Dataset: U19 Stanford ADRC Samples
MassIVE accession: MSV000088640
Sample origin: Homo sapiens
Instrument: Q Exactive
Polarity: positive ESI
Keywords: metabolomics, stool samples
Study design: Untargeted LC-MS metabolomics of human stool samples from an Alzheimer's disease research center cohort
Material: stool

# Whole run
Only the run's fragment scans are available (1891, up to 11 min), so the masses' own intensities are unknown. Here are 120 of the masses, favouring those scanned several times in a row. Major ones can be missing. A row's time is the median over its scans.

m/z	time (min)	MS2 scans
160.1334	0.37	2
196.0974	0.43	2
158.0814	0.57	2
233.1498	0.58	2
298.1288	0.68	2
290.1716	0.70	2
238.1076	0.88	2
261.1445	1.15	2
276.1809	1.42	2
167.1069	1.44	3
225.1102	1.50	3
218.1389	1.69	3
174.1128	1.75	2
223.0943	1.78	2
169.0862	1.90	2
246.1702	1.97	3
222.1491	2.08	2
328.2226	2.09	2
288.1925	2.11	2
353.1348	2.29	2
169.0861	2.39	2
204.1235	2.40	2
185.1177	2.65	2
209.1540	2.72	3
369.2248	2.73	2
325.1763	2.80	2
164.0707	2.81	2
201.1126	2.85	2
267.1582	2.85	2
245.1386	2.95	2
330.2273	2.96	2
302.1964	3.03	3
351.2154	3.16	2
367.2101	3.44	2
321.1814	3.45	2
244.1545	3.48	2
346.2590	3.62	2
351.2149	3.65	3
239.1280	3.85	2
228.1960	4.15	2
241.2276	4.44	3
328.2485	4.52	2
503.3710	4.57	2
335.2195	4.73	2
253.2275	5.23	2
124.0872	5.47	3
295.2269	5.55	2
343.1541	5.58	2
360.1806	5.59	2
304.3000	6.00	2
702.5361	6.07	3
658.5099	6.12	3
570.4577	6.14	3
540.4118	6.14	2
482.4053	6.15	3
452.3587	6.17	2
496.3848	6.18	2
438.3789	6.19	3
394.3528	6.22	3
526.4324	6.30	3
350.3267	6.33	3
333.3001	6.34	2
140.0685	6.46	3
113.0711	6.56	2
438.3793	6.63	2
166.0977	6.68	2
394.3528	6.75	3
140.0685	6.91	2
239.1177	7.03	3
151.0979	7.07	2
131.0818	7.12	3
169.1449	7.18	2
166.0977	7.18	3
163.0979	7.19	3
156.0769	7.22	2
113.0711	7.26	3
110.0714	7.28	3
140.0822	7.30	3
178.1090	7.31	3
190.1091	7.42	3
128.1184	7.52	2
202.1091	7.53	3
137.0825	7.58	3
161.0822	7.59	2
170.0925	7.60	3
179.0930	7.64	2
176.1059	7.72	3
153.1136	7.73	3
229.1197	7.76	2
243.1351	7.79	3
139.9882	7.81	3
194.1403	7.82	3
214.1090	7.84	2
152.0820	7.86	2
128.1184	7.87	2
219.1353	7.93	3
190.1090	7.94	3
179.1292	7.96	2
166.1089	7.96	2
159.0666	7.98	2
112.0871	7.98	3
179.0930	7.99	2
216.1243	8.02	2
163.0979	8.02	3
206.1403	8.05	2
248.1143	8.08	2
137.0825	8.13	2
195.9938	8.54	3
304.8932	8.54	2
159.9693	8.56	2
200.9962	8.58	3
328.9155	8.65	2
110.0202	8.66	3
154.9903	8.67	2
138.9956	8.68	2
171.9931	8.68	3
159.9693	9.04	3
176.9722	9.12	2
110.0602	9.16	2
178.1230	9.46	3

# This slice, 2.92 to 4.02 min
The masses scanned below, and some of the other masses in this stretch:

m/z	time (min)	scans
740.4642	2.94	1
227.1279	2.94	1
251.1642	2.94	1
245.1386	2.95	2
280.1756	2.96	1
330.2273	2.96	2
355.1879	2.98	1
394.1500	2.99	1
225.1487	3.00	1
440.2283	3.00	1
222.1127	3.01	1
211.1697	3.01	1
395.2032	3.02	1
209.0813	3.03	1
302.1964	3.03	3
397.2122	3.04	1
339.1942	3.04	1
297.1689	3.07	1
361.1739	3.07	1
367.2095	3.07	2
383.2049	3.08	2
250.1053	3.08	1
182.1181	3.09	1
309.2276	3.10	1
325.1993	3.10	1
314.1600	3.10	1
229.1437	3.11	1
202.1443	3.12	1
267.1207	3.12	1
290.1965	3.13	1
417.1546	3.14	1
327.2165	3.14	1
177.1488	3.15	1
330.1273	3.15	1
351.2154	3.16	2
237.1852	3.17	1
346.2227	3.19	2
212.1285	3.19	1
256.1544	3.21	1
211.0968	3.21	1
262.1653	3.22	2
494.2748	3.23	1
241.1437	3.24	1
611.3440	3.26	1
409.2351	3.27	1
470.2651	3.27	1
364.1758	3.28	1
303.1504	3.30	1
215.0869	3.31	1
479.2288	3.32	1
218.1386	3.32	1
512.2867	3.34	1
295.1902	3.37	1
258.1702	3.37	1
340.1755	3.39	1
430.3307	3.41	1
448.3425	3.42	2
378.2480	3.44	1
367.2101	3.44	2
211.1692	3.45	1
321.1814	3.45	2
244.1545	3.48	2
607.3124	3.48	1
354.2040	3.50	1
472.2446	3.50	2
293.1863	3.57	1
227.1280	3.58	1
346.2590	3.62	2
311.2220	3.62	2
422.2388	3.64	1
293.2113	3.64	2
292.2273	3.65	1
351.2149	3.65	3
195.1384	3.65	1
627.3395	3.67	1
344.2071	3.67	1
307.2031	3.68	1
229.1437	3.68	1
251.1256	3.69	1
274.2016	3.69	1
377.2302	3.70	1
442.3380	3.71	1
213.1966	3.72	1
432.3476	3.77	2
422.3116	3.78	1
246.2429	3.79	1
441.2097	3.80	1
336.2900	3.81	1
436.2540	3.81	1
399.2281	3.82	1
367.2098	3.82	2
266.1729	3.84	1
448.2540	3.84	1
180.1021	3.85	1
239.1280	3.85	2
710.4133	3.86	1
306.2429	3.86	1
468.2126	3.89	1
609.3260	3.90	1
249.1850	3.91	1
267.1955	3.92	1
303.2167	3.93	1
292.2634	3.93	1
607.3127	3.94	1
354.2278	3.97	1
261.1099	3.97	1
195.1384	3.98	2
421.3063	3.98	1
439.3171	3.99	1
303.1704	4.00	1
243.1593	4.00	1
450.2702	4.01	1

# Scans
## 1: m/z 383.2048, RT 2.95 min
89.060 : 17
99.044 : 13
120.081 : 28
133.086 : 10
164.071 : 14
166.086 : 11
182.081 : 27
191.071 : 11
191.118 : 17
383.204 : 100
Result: Fragments with one fitting formula: 133.086 C6H13O3+, 120.081 C8H10N+, 99.044 C5H7O2+, 89.060 C4H9O2+. Often a marker: 133.086 (polyethylene glycol unit), 120.081 (phenylalanine immonium), 89.060 (polyethylene glycol unit); isomers are possible.

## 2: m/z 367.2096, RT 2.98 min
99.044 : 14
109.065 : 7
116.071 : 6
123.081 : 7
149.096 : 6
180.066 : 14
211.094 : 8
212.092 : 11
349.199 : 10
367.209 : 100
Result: Losses from the precursor: H2O to 349.199. Fragments with one fitting formula: 149.096 C10H13O+, 123.081 C8H11O+, 116.071 C5H10NO2+, 109.065 C7H9O+, 99.044 C5H7O2+.

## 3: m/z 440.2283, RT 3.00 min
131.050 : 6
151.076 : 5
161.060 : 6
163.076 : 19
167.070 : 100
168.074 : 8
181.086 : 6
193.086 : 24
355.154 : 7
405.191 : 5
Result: Tentatively 5,5'-Dimethoxysecoisolariciresinol, COc1cc(CC(CO)C(CO)Cc2cc(OC)c(O)c(OC)c2)cc(OC)c1O (C22H30O8, [M+NH4]+). (p = 0.53).
Possible structures for C22H30O8 [M+NH4]+ (probability):
5,5'-Dimethoxysecoisolariciresinol, COc1cc(CC(CO)C(CO)Cc2cc(OC)c(O)c(OC)c2)cc(OC)c1O, p=53%
not listed, p=47%
Annotated peaks:
131.050: C9H7O+
151.076: C9H11O2+
161.060: C10H9O2+
163.076: C10H11O2+
167.070: C9H11O3+
181.086: C10H13O3+
193.086: C11H13O3+
355.154: C21H23O5+
405.191: C22H29O7+ (loss of H2O + NH3)

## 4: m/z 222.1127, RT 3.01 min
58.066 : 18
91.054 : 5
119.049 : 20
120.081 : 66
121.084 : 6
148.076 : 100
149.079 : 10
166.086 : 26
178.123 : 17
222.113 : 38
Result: Likely formula C12H15NO3 ([M+H]+, ion C12H16NO3+). (p = 0.82).
Annotated peaks:
58.066: C3H8N+
91.054: C7H7+
119.049: C8H7O+
120.081: C8H10N+
148.076: C9H10NO+ (loss of C3H6O2)
166.086: C9H12NO2+ (loss of C3H4O)
178.123: C11H16NO+ (loss of CO2)
222.113: C12H16NO3+ (precursor)

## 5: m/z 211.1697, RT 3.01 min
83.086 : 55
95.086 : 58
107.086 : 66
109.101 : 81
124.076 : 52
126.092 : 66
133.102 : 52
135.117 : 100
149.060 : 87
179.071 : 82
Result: Ion formula C13H23O2+; adduct and structure open. (p = 1.00).
Annotated peaks:
83.086: C6H11+
95.086: C7H11+
107.086: C8H11+
109.101: C8H13+
133.102: C10H13+
135.117: C10H15+ (loss of C3H8O2)

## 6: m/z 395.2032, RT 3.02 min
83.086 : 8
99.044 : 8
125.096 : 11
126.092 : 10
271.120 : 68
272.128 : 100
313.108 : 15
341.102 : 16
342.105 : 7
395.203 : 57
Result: Ion formula probably C19H32NaO7+. This ion alone may not settle the call. Some main peaks are unassigned, so the spectrum may be mixed.

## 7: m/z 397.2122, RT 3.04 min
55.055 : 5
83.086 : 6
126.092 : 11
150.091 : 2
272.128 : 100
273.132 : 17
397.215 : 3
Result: Ion formula probably C23H29N2O4+. (p = 0.67).
Annotated peaks:
55.055: C4H7+
83.086: C6H11+
126.092: C7H12NO+
272.128: C16H18NO3+
397.215: C23H29N2O4+ (precursor)

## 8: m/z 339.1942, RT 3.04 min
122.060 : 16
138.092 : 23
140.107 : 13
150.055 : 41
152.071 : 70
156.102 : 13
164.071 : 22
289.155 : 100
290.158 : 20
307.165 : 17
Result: Fragments with one fitting formula: 140.107 C8H14NO+, 138.092 C8H12NO+, 122.060 C7H8NO+.

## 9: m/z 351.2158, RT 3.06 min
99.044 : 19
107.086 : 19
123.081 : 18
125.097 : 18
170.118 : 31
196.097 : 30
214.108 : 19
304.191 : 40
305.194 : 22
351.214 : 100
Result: Fragments with one fitting formula: 170.118 C9H16NO2+, 125.097 C8H13O+, 123.081 C8H11O+, 107.086 C8H11+, 99.044 C5H7O2+.

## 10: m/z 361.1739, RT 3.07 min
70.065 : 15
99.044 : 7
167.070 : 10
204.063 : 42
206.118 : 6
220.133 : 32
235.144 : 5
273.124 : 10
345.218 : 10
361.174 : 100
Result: Fragments with one fitting formula: 99.044 C5H7O2+, 70.065 C4H8N+. Often a marker: 70.065 (proline immonium); isomers are possible.

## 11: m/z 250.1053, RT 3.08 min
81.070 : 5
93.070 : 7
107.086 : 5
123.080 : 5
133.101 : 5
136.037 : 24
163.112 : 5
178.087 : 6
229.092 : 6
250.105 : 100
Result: Likely formula C11H17NO4 ([M+Na]+, ion C11H17NNaO4+). This ion alone may not settle the call. (p = 0.89).
Annotated peaks:
81.070: C6H9+
93.070: C7H9+
107.086: C8H11+
123.080: C8H11O+
133.101: C10H13+
136.037: C5H7NNaO2+
163.112: C11H15O+ (loss of H2NNaO3)
178.087: C10H12NO2+
250.105: C11H17NNaO4+ (precursor)

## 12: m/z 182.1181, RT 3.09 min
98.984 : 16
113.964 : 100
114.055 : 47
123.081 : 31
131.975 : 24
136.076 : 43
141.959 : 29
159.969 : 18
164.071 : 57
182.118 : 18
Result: Ion formula probably C10H16NO2+. A better scan would help confirm this. Some main peaks are unassigned, so the spectrum may be mixed.

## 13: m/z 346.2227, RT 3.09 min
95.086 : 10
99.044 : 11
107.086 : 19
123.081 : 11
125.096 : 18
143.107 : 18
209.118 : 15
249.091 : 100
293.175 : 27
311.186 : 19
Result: Likely formula C17H28O6 ([M+NH4]+, ion C17H32NO6+). (p = 0.81).
Annotated peaks:
95.086: C7H11+
99.044: C5H7O2+
107.086: C8H11+
123.081: C8H11O+
125.096: C8H13O+
143.107: C8H15O2+
293.175: C17H25O4+ (loss of 2 H2O + NH3)
311.186: C17H27O5+ (loss of H2O + NH3)

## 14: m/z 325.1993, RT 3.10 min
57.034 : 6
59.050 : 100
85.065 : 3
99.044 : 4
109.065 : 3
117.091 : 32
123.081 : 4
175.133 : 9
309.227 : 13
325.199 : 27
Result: Fragments with one fitting formula: 117.091 C6H13O2+, 59.050 C3H7O+, 57.034 C3H5O+.

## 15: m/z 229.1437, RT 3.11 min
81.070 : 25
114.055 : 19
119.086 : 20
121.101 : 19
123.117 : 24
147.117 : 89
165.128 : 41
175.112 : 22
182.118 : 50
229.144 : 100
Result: A weak lead: FA 12:2;O2, C12H20O4, [M+H]+. (p = 0.67).
Annotated peaks:
81.070: C6H9+
119.086: C9H11+
121.101: C9H13+
123.117: C9H15+
147.117: C11H15+
165.128: C11H17O+ (loss of CH2O2 + H2O)
175.112: C12H15O+ (loss of 3 H2O)
229.144: C12H21O4+ (precursor)

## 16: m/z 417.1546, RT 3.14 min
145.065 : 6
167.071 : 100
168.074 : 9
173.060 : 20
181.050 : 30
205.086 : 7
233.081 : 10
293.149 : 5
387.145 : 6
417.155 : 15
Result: Ion formula C22H25O8+; adduct and structure open. (p = 0.97).
Annotated peaks:
145.065: C10H9O+
167.071: C9H11O3+
173.060: C11H9O2+
181.050: C9H9O4+
205.086: C12H13O3+
233.081: C13H13O4+
387.145: C21H23O7+ (loss of CH2O)
417.155: C22H25O8+ (precursor)

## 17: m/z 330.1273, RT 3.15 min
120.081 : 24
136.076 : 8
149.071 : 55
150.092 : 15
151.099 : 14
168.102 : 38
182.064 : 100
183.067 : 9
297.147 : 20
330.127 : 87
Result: Formula C17H19N3O2S, ion [M+H]+. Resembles Ufiprazole (n1cc(C)c(OC)c(C)c1CSc1nc2ccc(OC)cc2[nH]1) but not peak for peak; possibly an isomer.
Annotated peaks:
120.081: C8H10N+
136.076: C8H10NO+
149.071: C8H9N2O+
150.092: C9H12NO+
151.099: C9H13NO+•
168.102: C9H14NO2+
182.064: C9H12NOS+
297.147: C17H19N3O2+•
330.127: C17H20N3O2S+ (precursor)

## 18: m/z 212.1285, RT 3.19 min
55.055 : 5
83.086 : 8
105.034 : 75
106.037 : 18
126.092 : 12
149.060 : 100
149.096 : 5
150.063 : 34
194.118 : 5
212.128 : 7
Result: [M+NH4]+ of C11H14O3, probably 2-ethoxyethyl benzoate, CCOCCOC(=O)c1ccccc1. (p = 0.74).
Possible structures for C11H14O3 [M+NH4]+ (probability):
2-ethoxyethyl benzoate, CCOCCOC(=O)c1ccccc1, p=74%
2-ethoxy-2-phenyl-1,3-dioxolane, CCOC1(c2ccccc2)OCCO1, p=6%
not listed, p=20%
Annotated peaks:
55.055: C4H7+
83.086: C6H11+
105.034: C7H5O+ benzoyl
149.060: C9H9O2+ (*CCOC(=O)c1ccccc1)
149.096: C10H13O+ (loss of CH5NO2)
194.118: C11H16NO2+ (loss of H2O)
212.128: C11H18NO3+ (precursor)

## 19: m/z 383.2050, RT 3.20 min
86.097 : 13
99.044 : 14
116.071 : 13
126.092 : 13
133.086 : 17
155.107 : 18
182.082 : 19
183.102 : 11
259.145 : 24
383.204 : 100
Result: Fragments with one fitting formula: 155.107 C9H15O2+, 133.086 C6H13O3+, 126.092 C7H12NO+, 116.071 C5H10NO2+, 99.044 C5H7O2+, 86.097 C5H12N+. Often a marker: 133.086 (polyethylene glycol unit), 86.097 (leucine or isoleucine immonium); isomers are possible.

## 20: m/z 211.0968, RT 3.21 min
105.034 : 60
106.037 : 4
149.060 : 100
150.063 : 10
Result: [M+H]+ of C11H14O4; a weak lead is 2-(2-Hydroxyethoxy)ethyl benzoate, O=C(OCCOCCO)c1ccccc1 or something close to it. (p = 0.52).
Possible structures for C11H14O4 [M+H]+ (probability):
2-(2-Hydroxyethoxy)ethyl benzoate, O=C(OCCOCCO)c1ccccc1, p=44%
not listed, p=56%
Annotated peaks:
105.034: C7H5O+
149.060: C9H9O2+ (loss of C2H6O2)

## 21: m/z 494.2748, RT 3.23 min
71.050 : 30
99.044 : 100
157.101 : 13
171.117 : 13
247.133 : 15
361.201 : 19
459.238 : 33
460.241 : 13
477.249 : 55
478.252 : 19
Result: Likely formula C26H36O8 ([M+NH4]+, ion C26H40NO8+). (p = 0.98).
Annotated peaks:
71.050: C4H7O+
99.044: C5H7O2+
157.101: C12H13+
171.117: C13H15+
247.133: C15H19O3+
361.201: C21H29O5+
459.238: C26H35O7+ (loss of H2O + NH3)
477.249: C26H37O8+ (loss of NH3)

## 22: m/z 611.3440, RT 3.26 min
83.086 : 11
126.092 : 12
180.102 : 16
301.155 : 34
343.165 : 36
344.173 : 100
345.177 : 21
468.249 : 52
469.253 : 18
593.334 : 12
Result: Likely formula C33H46N4O7 ([M+H]+, ion C33H47N4O7+). (p = 0.97).
Annotated peaks:
83.086: C6H11+
126.092: C7H12NO+
180.102: C10H14NO2+
301.155: C17H21N2O3+
343.165: C19H23N2O4+
344.173: C19H24N2O4+•
468.249: C26H34N3O5+
593.334: C33H45N4O6+ (loss of H2O)

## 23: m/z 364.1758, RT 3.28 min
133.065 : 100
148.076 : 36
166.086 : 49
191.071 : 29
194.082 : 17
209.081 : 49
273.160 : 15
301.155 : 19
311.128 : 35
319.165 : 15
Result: Ion formula C19H26NO6+; adduct and structure open. (p = 1.00).
Annotated peaks:
133.065: C9H9O+
166.086: C9H12NO2+
191.071: C11H11O3+
194.082: C10H12NO3+
209.081: C11H13O4+
311.128: C19H19O4+ (loss of 2 H2O + NH3)

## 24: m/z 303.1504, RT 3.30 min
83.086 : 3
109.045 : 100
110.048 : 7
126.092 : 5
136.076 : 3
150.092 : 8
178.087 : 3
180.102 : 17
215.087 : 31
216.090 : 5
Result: Safinamide, CC(NCc1ccc(OCc2cccc(F)c2)cc1)C(N)=O; C17H19FN2O2, [M+H]+. No standard was run. (p = 0.93).
Possible structures for C17H19FN2O2 [M+H]+ (probability):
Safinamide, CC(NCc1ccc(OCc2cccc(F)c2)cc1)C(N)=O, p=93%
Priralfinamide, CC(NCc1ccc(OCc2ccccc2F)cc1)C(N)=O, p=5%
not listed, p=2%
Annotated peaks:
109.045: C7H6F+ fluorobenzyl
126.092: C7H12NO+
150.092: C9H12NO+
180.102: C10H14NO2+
215.087: C14H12FO+ (*Cc1ccc(OCc2cccc(F)c2)cc1)

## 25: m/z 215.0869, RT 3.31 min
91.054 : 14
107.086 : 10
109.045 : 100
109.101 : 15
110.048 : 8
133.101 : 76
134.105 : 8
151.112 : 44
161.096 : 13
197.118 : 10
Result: Fragments with one fitting formula: 109.101 C8H13+, 107.086 C8H11+, 91.054 C7H7+.

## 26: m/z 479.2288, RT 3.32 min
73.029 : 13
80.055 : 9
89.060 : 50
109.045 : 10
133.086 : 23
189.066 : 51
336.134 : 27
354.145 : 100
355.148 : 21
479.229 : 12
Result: Ion formula probably C26H31N4O5+. (p = 0.60).
Annotated peaks:
73.029: C3H5O2+
189.066: C10H9N2O2+
336.134: C19H18N3O3+
354.145: C19H20N3O4+
479.229: C26H31N4O5+ (precursor)

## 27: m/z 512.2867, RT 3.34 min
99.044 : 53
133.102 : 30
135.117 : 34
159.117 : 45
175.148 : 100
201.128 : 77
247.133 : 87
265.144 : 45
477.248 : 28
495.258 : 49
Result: Formula candidates: C26H42NO9+, score 0.71. Assuming C26H42NO9+: fragments: 495.258 C26H39O9+, 477.248 C26H37O8+, 265.144 C15H21O4+, 247.133 C15H19O3+, 201.128 C14H17O+, 175.148 C13H19+, 159.117 C12H15+, 135.117 C10H15+, 133.102 C10H13+, 99.044 C5H7O2+.

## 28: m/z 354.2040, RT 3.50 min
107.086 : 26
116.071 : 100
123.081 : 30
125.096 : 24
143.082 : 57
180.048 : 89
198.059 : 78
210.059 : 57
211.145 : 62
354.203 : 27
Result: Fragments with one fitting formula: 143.082 C6H11N2O2+, 125.096 C8H13O+, 123.081 C8H11O+, 116.071 C5H10NO2+, 107.086 C8H11+.

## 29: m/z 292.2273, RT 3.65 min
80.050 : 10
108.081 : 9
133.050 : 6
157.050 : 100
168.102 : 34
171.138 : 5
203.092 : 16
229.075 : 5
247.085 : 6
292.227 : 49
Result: Ion formula probably C18H30NO2+. Some main peaks are unassigned, so the spectrum may be mixed.

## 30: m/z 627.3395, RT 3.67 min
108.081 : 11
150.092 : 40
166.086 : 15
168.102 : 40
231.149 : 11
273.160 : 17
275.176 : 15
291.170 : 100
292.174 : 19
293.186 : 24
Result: Ion formula C33H47N4O8+; adduct and structure open. (p = 0.93).
Annotated peaks:
108.081: C7H10N+
150.092: C9H12NO+
166.086: C9H12NO2+
168.102: C9H14NO2+
231.149: C14H19N2O+
273.160: C16H21N2O2+
275.176: C16H23N2O2+
291.170: C16H23N2O3+
293.186: C16H25N2O3+

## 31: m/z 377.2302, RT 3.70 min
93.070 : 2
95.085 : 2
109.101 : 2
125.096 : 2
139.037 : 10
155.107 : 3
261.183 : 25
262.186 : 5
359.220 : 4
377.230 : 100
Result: Likely formula C20H34O5 ([M+Na]+, ion C20H34NaO5+). (p = 0.96).
Annotated peaks:
93.070: C7H9+
95.085: C7H11+
109.101: C8H13+
125.096: C8H13O+
139.037: C5H8NaO3+
155.107: C9H15O2+
261.183: C15H26NaO2+
359.220: C20H32NaO4+ (loss of H2O)
377.230: C20H34NaO5+ (precursor)

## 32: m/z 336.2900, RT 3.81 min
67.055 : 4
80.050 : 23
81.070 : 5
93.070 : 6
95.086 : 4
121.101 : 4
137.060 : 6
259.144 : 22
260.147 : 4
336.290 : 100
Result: Ion formula probably C21H38NO2+. (p = 0.51).
Annotated peaks:
67.055: C5H7+
80.050: C5H6N+
81.070: C6H9+
93.070: C7H9+
95.086: C7H11+
121.101: C9H13+
137.060: C8H9O2+
336.290: C21H38NO2+ (precursor)

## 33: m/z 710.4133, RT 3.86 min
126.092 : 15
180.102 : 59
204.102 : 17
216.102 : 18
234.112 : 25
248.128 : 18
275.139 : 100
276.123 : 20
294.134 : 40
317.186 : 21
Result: Fragments with one fitting formula: 126.092 C7H12NO+.

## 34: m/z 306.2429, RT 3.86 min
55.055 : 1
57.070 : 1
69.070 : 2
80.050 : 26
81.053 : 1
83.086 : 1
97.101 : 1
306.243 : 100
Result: Ion formula C19H32NO2+; adduct and structure open. (p = 1.00).
Annotated peaks:
69.070: C5H9+
80.050: C5H6N+
83.086: C6H11+
306.243: C19H32NO2+ (precursor)

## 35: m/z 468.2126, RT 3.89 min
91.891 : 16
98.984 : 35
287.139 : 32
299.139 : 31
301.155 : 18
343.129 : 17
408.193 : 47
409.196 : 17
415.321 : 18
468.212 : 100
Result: Likely formula C25H29N3O6 ([M+H]+, ion C25H30N3O6+). (p = 0.93).
Annotated peaks:
287.139: C16H19N2O3+
299.139: C17H19N2O3+
301.155: C17H21N2O3+
343.129: C18H19N2O5+
408.193: C23H26N3O4+ (loss of C2H4O2)
468.212: C25H30N3O6+ (precursor)

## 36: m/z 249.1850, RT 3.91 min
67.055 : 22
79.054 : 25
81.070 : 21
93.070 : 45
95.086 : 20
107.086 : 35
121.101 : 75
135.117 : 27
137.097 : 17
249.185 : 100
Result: Ion formula C16H25O2+; adduct and structure open. (p = 1.00).
Annotated peaks:
67.055: C5H7+
79.054: C6H7+
81.070: C6H9+
93.070: C7H9+
95.086: C7H11+
107.086: C8H11+
121.101: C9H13+
135.117: C10H15+
137.097: C9H13O+
249.185: C16H25O2+ (precursor)

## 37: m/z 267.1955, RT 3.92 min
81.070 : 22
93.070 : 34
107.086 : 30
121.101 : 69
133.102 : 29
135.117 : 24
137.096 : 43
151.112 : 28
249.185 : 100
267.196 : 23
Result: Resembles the [M+H-2H2O]+ spectrum of FA 18:2;O3 (m/z 293.2111); the precursor differs by -C2H2. Ion formula C16H27O3+. The scaffold is a hypothesis.
Annotated peaks:
81.070: C6H9+
93.070: C7H9+
107.086: C8H11+
121.101: C9H13+
133.102: C10H13+
135.117: C10H15+
137.096: C9H13O+
151.112: C10H15O+
249.185: C16H25O2+ (loss of H2O)
267.196: C16H27O3+ (precursor)

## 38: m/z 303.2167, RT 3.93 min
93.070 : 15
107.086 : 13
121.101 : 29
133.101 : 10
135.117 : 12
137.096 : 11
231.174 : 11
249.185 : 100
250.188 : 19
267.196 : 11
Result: Likely formula C16H30O5 ([M+H]+, ion C16H31O5+). (p = 0.99).
Annotated peaks:
93.070: C7H9+
107.086: C8H11+
121.101: C9H13+
133.101: C10H13+
135.117: C10H15+
137.096: C9H13O+
231.174: C16H23O+
249.185: C16H25O2+ (loss of 3 H2O)
267.196: C16H27O3+ (loss of 2 H2O)

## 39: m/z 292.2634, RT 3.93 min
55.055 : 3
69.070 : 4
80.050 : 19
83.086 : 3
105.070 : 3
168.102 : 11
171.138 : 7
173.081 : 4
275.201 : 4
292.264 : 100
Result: Ion formula C19H34NO+; adduct and structure open. (p = 0.94).
Annotated peaks:
55.055: C4H7+
69.070: C5H9+
80.050: C5H6N+
83.086: C6H11+
105.070: C8H9+
292.264: C19H34NO+ (precursor)

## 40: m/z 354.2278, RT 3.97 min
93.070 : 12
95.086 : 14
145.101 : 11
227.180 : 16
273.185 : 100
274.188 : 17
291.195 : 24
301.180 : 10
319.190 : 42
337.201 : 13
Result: Likely formula C19H28O5 ([M+NH4]+, ion C19H32NO5+). (p = 0.94).
Annotated peaks:
93.070: C7H9+
95.086: C7H11+
145.101: C11H13+
227.180: C17H23+
273.185: C18H25O2+
291.195: C18H27O3+ (loss of CH5NO2)
301.180: C19H25O3+ (loss of 2 H2O + NH3)
319.190: C19H27O4+ (loss of H2O + NH3)
337.201: C19H29O5+ (loss of NH3)

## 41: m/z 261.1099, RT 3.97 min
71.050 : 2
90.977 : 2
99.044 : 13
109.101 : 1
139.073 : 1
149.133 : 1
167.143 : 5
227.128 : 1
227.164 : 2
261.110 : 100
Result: Likely formula C13H18O4 ([M+Na]+, ion C13H18NaO4+). This ion alone may not settle the call. (p = 0.93).
Annotated peaks:
71.050: C4H7O+
99.044: C5H7O2+
109.101: C8H13+
139.073: C6H12NaO2+
149.133: C11H17+
261.110: C13H18NaO4+ (precursor)

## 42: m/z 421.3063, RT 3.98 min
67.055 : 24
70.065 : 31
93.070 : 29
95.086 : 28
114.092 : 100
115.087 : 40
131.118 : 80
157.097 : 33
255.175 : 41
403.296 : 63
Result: Precursor ion composition C24H41N2O4+; no structure assigned.
Annotated peaks:
67.055: C5H7+
70.065: C4H8N+
93.070: C7H9+
95.086: C7H11+
114.092: C6H12NO+
115.087: C5H11N2O+
131.118: C6H15N2O+
157.097: C7H13N2O2+
403.296: C24H39N2O3+ (loss of H2O)

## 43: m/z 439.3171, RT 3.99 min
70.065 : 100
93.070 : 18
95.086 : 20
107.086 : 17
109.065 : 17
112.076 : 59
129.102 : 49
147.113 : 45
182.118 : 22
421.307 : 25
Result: Ion formula probably C24H43N2O5+. (p = 0.60).
Annotated peaks:
70.065: C4H8N+
93.070: C7H9+
95.086: C7H11+
107.086: C8H11+
109.065: C7H9O+
112.076: C6H10NO+
129.102: C6H13N2O+
147.113: C6H15N2O2+
182.118: C10H16NO2+
421.307: C24H41N2O4+ (loss of H2O)

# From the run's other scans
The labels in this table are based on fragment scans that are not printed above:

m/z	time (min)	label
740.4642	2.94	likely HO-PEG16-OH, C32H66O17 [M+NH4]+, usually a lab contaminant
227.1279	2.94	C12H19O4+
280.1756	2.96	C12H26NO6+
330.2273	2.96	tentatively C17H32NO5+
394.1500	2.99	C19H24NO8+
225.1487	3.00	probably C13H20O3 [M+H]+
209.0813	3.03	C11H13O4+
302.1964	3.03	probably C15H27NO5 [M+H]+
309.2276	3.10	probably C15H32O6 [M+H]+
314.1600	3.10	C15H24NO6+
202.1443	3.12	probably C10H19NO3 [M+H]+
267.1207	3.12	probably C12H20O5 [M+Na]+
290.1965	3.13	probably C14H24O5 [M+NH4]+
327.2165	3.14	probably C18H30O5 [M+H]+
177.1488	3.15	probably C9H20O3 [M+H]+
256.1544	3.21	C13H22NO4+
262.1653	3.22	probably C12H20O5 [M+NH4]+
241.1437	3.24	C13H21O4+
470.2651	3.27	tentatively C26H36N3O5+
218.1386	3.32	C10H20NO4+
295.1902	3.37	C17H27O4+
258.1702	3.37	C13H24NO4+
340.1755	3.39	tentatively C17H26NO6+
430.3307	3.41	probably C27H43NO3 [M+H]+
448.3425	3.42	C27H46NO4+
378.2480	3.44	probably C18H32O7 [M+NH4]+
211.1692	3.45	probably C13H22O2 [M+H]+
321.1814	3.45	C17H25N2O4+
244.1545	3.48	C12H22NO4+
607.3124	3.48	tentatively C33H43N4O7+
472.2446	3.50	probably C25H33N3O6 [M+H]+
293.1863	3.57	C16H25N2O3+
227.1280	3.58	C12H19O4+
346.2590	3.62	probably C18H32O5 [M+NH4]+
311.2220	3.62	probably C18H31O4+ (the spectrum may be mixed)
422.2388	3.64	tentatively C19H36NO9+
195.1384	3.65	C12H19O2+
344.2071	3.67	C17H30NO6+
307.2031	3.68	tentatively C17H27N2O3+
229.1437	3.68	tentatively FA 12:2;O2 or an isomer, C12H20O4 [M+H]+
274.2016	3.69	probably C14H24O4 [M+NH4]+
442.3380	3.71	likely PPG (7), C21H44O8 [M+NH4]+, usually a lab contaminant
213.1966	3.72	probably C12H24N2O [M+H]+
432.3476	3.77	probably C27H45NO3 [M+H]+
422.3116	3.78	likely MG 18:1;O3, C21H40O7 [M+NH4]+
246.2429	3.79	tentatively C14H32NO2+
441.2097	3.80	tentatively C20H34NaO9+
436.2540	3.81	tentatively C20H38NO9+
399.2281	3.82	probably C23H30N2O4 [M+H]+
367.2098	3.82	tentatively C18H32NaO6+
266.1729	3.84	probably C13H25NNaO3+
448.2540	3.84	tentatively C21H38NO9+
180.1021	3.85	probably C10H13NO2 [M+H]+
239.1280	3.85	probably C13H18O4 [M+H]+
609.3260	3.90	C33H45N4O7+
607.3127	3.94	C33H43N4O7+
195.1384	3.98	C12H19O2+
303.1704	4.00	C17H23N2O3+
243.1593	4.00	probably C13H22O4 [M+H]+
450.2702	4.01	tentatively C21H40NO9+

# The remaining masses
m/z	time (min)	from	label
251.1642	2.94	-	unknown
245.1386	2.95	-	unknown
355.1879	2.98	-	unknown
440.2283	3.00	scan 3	tentatively 5,5'-Dimethoxysecoisolariciresinol, C22H30O8 [M+NH4]+
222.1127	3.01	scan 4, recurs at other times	probably C12H15NO3 [M+H]+ (perhaps background, or a peak's tail)
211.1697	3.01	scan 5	C13H23O2+
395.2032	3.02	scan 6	tentatively C19H32NaO7+ (the spectrum may be mixed)
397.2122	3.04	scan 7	tentatively C23H29N2O4+
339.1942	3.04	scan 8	unknown
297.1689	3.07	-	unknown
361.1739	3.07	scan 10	unknown
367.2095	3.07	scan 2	unknown
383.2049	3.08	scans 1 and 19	unknown
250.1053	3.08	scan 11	probably C11H17NO4 [M+Na]+
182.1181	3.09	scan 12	tentatively C10H16NO2+ (the spectrum may be mixed)
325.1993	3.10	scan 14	unknown
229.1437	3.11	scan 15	tentatively FA 12:2;O2, C12H20O4 [M+H]+
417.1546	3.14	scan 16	C22H25O8+
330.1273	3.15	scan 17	tentatively Ufiprazole or an isomer, C17H19N3O2S [M+H]+
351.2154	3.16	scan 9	unknown
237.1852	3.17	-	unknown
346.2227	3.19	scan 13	probably C17H28O6 [M+NH4]+
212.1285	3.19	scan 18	likely 2-ethoxyethyl benzoate, C11H14O3 [M+NH4]+, usually a lab contaminant
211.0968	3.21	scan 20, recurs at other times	tentatively 2-(2-Hydroxyethoxy)ethyl benzoate or an isomer, C11H14O4 [M+H]+, usually a lab contaminant (perhaps background, or a peak's tail)
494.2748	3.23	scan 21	probably C26H36O8 [M+NH4]+
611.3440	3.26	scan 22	probably C33H46N4O7 [M+H]+
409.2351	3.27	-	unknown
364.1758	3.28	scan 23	C19H26NO6+
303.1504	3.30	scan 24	Safinamide, C17H19FN2O2 [M+H]+
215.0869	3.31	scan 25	unknown
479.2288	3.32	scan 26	tentatively C26H31N4O5+
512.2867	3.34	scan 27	unknown
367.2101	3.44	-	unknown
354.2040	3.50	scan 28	unknown
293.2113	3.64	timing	probably [M+H-2H2O]+ of the molecule that gives 346.2590 (C18H32O5)
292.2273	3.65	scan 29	tentatively C18H30NO2+ (the spectrum may be mixed)
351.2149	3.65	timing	probably [M+Na]+ of the molecule that gives 346.2590 (C18H32O5)
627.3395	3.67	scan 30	C33H47N4O8+
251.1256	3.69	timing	probably [M+Na]+ of the molecule that gives 229.1437 (tentatively FA 12:2;O2 or an isomer)
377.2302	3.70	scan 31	probably C20H34O5 [M+Na]+
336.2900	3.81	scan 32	tentatively C21H38NO2+
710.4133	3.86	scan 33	unknown
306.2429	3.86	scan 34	C19H32NO2+
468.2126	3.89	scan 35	probably C25H29N3O6 [M+H]+
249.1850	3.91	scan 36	C16H25O2+
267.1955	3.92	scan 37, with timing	probably [M+H-2H2O]+ of the molecule that gives 303.2167 (C16H30O5)
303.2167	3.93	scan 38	probably C16H30O5 [M+H]+
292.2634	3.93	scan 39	C19H34NO+
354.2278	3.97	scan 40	probably C19H28O5 [M+NH4]+
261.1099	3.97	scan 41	probably C13H18O4 [M+Na]+
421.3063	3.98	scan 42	C24H41N2O4+
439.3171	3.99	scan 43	tentatively C24H43N2O5+

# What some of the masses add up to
- At 3.62 min, 3 masses probably come from one molecule, C18H32O5: 346.2590 [M+NH4]+, 351.2149 [M+Na]+ and 293.2113 [M+H-2H2O]+.
- At 3.68 min, 2 masses probably come from one molecule, tentatively FA 12:2;O2 or an isomer (C12H20O4): 229.1437 [M+H]+ and 251.1256 [M+Na]+.
- At 3.93 min, 2 masses probably come from one molecule, C16H30O5: 303.2167 [M+H]+ and 267.1955 [M+H-2H2O]+.